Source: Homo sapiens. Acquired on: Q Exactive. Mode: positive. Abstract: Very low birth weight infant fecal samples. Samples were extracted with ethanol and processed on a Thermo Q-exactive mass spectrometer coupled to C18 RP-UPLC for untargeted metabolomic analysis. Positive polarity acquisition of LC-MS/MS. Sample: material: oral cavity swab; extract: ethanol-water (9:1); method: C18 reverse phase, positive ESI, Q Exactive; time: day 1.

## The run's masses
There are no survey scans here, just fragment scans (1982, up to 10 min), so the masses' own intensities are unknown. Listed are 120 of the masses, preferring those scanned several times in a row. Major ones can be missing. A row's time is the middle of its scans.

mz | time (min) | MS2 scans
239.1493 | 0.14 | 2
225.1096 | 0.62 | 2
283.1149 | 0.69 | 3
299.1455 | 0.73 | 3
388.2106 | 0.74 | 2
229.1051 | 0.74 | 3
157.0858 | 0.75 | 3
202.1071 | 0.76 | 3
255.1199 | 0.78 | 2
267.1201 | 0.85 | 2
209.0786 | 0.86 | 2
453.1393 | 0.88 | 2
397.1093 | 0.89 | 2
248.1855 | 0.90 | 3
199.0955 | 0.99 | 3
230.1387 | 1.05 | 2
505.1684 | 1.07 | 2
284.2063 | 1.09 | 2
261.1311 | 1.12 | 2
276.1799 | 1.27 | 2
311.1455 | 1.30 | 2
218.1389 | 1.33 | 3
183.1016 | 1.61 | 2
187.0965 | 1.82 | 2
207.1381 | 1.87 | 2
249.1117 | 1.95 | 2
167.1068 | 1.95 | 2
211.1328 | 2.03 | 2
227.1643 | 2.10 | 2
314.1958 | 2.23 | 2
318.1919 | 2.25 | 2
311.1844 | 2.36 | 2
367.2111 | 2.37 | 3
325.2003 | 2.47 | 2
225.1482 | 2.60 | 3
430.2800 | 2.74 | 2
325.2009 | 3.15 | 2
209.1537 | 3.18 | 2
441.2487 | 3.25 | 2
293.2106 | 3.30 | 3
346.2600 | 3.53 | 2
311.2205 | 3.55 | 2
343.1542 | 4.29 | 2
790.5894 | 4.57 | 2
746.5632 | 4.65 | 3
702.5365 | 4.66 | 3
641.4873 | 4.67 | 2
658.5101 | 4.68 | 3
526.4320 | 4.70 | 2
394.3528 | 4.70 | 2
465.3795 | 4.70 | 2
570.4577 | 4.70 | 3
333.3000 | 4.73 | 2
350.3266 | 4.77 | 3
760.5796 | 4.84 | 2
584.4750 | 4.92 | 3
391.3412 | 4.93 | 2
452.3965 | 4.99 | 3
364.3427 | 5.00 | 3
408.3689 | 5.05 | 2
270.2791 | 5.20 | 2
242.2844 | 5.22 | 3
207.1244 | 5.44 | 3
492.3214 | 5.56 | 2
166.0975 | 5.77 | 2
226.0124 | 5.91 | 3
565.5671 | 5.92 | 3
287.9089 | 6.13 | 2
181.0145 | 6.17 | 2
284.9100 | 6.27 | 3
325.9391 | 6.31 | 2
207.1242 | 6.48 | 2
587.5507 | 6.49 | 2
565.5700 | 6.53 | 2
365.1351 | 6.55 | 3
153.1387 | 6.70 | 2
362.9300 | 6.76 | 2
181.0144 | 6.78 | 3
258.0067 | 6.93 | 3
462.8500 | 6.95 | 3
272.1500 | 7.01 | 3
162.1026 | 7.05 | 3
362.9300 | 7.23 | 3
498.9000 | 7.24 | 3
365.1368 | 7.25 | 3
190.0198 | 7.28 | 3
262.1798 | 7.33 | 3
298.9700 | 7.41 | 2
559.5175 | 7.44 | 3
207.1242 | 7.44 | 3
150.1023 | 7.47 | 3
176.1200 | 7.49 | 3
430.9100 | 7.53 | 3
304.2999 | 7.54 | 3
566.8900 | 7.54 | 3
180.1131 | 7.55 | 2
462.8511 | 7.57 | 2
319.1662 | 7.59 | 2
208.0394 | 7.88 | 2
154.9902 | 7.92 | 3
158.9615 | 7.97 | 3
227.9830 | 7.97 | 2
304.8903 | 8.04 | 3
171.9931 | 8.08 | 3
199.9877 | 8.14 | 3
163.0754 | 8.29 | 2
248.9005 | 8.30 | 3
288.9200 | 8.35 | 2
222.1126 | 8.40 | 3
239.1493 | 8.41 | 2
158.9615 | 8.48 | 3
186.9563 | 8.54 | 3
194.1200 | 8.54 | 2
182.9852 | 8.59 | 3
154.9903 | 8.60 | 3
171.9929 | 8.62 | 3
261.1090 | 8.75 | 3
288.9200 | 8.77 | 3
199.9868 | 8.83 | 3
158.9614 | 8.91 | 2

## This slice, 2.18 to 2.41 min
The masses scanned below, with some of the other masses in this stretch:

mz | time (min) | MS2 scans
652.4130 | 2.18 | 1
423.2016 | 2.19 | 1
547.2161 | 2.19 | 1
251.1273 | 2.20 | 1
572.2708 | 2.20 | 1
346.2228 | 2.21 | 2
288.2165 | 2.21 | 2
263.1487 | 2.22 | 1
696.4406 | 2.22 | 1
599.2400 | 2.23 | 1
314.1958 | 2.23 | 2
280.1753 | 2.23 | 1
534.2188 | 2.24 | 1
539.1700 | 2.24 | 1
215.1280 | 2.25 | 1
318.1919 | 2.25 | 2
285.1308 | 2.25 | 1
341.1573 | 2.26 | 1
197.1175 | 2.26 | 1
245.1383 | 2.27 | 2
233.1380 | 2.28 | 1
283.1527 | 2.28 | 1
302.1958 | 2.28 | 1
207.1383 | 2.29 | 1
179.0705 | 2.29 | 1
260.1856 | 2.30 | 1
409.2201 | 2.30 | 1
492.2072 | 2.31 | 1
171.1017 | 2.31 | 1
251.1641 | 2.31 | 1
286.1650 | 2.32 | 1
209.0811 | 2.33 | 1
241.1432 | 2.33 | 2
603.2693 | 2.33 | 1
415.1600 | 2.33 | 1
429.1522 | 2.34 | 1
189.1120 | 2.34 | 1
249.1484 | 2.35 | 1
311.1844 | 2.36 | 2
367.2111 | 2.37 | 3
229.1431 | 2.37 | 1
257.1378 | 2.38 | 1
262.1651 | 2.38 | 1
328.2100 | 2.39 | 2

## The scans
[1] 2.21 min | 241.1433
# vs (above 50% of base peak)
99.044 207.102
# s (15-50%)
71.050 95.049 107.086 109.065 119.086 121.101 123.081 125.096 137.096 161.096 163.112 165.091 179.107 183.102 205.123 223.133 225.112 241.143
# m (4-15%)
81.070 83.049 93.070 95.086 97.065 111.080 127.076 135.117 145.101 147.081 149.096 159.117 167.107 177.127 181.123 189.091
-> The ion is C13H21O4+. (p = 0.97)

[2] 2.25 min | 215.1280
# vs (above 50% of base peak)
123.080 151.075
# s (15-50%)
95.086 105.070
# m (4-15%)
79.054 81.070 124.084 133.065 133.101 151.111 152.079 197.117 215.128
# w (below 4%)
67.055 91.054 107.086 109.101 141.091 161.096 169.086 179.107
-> The ion is C11H19O4+. (p = 1.00)

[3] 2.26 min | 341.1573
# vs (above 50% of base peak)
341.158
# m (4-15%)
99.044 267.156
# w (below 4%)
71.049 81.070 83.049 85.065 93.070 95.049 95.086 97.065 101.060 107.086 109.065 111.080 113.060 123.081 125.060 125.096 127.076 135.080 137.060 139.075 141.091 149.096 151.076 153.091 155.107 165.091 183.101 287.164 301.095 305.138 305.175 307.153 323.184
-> The ion is C15H26NaO7+. Another ion of the same compound would help confirm this. (p = 0.97)

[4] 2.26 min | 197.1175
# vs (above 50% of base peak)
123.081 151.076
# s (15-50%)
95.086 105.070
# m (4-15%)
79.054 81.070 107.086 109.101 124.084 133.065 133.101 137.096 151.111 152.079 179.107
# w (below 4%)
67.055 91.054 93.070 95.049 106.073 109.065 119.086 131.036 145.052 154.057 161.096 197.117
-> The ion is C11H17O3+. (p = 1.00)

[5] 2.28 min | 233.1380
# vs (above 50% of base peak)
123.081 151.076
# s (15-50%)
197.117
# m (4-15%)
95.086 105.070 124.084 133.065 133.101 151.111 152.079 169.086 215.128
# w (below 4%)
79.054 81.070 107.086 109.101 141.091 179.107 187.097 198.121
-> C11H21O5+; most likely C11H20O5 as [M+H]+. No structure assigned. (p = 0.98)

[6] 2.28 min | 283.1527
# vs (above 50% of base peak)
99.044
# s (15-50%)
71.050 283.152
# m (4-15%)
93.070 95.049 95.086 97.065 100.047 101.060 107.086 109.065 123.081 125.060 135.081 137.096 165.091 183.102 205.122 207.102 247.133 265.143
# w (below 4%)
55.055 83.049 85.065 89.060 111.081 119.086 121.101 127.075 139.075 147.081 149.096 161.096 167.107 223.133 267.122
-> The ion is C15H23O5+. (p = 0.99).
Structure candidates for C15H22O5 [M+H]+, most likely first: 2,5,8,11,14-Pentadecanepentone, CC(=O)CCC(=O)CCC(=O)CCC(=O)CCC(C)=O: 7%; 4,4-bis(2-oxopropyl)nonane-2,5,8-trione, CC(=O)CCC(=O)C(CC(C)=O)(CC(C)=O)CC(C)=O: 7%; none of these: 86%

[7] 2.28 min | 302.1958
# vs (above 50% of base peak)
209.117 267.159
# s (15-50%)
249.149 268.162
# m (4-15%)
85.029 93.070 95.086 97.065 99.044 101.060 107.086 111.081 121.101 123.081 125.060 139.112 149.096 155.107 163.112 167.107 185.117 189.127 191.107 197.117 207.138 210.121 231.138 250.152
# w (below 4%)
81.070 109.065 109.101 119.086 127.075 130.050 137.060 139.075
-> C15H28NO5+; most likely C15H24O5 as [M+NH4]+. No structure assigned. (p = 0.99)

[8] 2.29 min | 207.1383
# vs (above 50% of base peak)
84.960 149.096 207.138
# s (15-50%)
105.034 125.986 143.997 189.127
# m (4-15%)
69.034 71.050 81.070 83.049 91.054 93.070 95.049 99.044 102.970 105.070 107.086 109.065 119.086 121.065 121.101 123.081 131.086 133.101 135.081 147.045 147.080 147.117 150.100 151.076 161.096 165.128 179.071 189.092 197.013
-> Assigned ions: 189.127 C13H17O+, 149.096 C10H13O+, 105.034 C7H5O+. The ion is C13H19O2+. (p = 1.00)

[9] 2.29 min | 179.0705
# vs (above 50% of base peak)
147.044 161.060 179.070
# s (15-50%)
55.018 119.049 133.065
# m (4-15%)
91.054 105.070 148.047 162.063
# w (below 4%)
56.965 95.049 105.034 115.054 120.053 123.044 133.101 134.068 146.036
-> [M+H]+ of Coniferyl aldehyde (C10H10O3); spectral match. COc1cc(C=CC=O)ccc1O. Compound class: Benzenoids > Phenols.

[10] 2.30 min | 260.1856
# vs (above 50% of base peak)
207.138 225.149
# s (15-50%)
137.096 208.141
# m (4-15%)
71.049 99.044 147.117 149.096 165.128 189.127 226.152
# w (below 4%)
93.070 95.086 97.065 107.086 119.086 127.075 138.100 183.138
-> Assigned ions: 225.149 C13H21O3+, 207.138 C13H19O2+, 189.127 C13H17O+, 137.096 C9H13O+. C13H26NO4+; most likely C13H22O4 as [M+NH4]+. No structure assigned. (p = 0.99)

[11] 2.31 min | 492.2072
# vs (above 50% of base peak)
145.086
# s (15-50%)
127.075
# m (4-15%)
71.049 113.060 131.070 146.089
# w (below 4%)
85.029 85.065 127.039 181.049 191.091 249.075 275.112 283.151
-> C21H34NO12+; most likely C21H30O12 as [M+NH4]+. No structure assigned. (p = 0.92)

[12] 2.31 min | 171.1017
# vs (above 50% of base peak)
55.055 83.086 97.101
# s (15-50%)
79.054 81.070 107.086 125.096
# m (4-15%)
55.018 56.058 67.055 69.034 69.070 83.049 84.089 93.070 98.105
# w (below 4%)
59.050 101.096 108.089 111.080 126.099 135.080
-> Assigned product ions: 97.101 C7H13+, 55.055 C4H7+. The ion is C9H15O3+. (p = 1.00) Class: Lactones.

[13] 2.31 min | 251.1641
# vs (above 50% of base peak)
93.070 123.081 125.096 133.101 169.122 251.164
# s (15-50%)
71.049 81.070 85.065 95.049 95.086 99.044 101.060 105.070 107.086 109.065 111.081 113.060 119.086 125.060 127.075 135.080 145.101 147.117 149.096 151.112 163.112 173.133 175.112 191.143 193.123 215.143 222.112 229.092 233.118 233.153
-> The ion is C15H23O3+. (p = 1.00)

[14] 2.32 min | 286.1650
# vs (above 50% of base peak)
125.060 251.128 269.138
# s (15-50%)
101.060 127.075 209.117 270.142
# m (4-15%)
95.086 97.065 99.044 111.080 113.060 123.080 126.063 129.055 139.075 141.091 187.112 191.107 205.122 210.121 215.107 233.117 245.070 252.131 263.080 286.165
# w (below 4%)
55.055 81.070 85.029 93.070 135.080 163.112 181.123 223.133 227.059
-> Peaks explained: 269.138 C14H21O5+, 125.060 C7H9O2+. C14H24NO5+; most likely C14H20O5 as [M+NH4]+. No structure assigned. (p = 0.98).
Structure candidates for C14H20O5 [M+NH4]+, most likely first: CC1(C2CCC(C3(C)CCC(=O)O3)O2)CCC(=O)O1: 47%; none of these: 53%

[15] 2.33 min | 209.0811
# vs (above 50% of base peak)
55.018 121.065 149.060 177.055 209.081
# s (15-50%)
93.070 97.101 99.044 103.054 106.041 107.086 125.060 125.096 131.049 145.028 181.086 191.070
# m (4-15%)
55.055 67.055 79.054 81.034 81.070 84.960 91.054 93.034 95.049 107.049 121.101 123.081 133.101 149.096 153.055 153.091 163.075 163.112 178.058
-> The ion is C11H13O4+. (p = 1.00)

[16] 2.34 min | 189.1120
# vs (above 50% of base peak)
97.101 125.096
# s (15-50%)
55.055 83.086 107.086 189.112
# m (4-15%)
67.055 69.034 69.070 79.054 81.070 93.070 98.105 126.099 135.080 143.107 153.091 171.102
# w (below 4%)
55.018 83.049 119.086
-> Fragments: 125.096 C8H13O+, 97.101 C7H13+. [M+H]+, C9H16O4, O=C(O)CCCCCCCC(=O)O, Azelaic acid [level 2] Shorthand FA 9:1;O2. (Fatty Acyls)

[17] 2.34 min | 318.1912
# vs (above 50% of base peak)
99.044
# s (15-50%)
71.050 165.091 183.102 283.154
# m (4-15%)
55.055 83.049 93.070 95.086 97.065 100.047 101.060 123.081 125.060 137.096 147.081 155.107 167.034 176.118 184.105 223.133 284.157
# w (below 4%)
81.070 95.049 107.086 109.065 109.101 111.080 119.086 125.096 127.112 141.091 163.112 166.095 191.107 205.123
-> C15H28NO6+; most likely C15H24O6 as [M+NH4]+. No structure assigned. (p = 0.95)

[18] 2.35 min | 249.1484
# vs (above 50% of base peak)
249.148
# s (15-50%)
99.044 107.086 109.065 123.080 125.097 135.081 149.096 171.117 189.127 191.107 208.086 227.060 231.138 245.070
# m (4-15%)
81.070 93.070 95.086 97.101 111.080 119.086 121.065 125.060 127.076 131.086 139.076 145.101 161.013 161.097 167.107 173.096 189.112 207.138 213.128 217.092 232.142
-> Elutes with scan 7, and together they fit one molecule, C15H24O5, as [M+NH4]+ there and [M+H-2H2O]+ here. So this ion is probably C15H21O3+.

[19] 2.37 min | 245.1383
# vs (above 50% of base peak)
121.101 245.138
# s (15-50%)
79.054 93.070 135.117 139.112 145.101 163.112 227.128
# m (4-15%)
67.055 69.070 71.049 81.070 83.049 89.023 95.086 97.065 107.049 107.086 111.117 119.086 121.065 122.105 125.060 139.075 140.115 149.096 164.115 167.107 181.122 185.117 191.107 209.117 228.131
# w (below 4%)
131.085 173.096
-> Fragment formulas: 227.128 C12H19O4+, 163.112 C11H15O+, 139.112 C9H15O+, 135.117 C10H15+, 121.101 C9H13+, 93.070 C7H9+. The ion is C12H21O5+. (p = 1.00)

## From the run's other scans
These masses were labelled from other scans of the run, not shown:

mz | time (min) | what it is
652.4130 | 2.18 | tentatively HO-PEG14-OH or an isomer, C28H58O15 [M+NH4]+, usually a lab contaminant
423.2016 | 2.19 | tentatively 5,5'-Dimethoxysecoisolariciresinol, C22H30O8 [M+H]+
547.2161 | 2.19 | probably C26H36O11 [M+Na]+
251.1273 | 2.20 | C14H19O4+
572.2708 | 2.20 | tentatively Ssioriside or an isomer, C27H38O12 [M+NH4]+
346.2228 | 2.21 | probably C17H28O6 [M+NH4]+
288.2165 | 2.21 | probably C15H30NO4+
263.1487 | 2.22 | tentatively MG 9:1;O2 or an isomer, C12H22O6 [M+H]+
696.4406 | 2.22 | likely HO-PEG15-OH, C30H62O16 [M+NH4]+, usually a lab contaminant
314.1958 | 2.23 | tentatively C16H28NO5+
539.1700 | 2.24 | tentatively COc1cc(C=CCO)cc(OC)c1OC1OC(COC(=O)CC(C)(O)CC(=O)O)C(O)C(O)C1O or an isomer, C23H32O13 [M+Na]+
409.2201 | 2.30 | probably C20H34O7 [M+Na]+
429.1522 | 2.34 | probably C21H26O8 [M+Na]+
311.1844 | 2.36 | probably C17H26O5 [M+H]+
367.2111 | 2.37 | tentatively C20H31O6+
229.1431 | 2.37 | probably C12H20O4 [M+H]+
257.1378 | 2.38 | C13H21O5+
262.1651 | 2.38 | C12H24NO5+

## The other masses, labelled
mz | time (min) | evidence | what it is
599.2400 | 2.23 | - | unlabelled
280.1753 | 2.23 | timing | probably [M+NH4]+ of the molecule that gives 263.1487 (tentatively MG 9:1;O2 or an isomer)
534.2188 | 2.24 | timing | probably [M+NH4]+ of the molecule that gives 539.1700 (C23H32O13)
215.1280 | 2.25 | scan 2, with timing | probably [M+H-H2O]+ of the molecule that gives 233.1380 (C11H20O5)
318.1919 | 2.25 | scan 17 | probably C15H24O6 [M+NH4]+
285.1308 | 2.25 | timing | probably [M+Na]+ of the molecule that gives 263.1487 (tentatively MG 9:1;O2 or an isomer)
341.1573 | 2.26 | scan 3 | probably C15H26NaO7+
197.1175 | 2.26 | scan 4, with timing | probably [M+H-2H2O]+ of the molecule that gives 233.1380 (C11H20O5)
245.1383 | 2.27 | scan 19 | C12H21O5+
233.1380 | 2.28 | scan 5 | probably C11H20O5 [M+H]+
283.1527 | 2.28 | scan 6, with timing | probably [M+H-H2O]+ of the molecule that gives 318.1919 (C15H24O6)
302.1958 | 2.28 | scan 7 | probably C15H24O5 [M+NH4]+
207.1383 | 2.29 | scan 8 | C13H19O2+
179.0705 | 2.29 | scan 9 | putatively Coniferyl aldehyde, C10H10O3 [M+H]+
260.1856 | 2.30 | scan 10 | probably C13H22O4 [M+NH4]+
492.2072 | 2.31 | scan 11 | probably C21H30O12 [M+NH4]+
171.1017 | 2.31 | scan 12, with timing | probably [M+H-H2O]+ of the molecule that gives 189.1120 (putatively Azelaic acid)
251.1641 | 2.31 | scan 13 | C15H23O3+
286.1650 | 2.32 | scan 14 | probably C14H20O5 [M+NH4]+
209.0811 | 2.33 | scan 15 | C11H13O4+
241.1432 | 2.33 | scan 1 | C13H21O4+
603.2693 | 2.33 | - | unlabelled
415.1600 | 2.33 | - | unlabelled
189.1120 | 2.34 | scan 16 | putatively Azelaic acid, C9H16O4 [M+H]+
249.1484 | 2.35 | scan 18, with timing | probably [M+H-2H2O]+ of the molecule that gives 302.1958 (C15H24O5)
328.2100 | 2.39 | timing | probably [M+NH4]+ of the molecule that gives 311.1844 (C17H26O5)

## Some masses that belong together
- At 2.22 min, 3 masses probably come from one molecule, tentatively MG 9:1;O2 or an isomer (C12H22O6): 263.1487 [M+H]+, 285.1308 [M+Na]+ and 280.1753 [M+NH4]+.
- At 2.24 min, 2 masses probably come from one molecule, tentatively COc1cc(C=CCO)cc(OC)c1OC1OC(COC(=O)CC(C)(O)CC(=O)O)C(O)C(O)C1O or an isomer (C23H32O13): 539.1700 [M+Na]+ and 534.2188 [M+NH4]+.
- At 2.25 min, 2 masses probably come from one molecule, C15H24O6: 318.1919 [M+NH4]+ and 283.1527 [M+H-H2O]+.
- At 2.28 min, 3 masses probably come from one molecule, C11H20O5: 233.1380 [M+H]+, 215.1280 [M+H-H2O]+ and 197.1175 [M+H-2H2O]+.
- At 2.28 min, 2 masses probably come from one molecule, C15H24O5: 302.1958 [M+NH4]+ and 249.1484 [M+H-2H2O]+.
- At 2.34 min, 2 masses probably come from one molecule, putatively Azelaic acid (C9H16O4): 189.1120 [M+H]+ and 171.1017 [M+H-H2O]+.
- At 2.36 min, 2 masses probably come from one molecule, C17H26O5: 311.1844 [M+H]+ and 328.2100 [M+NH4]+.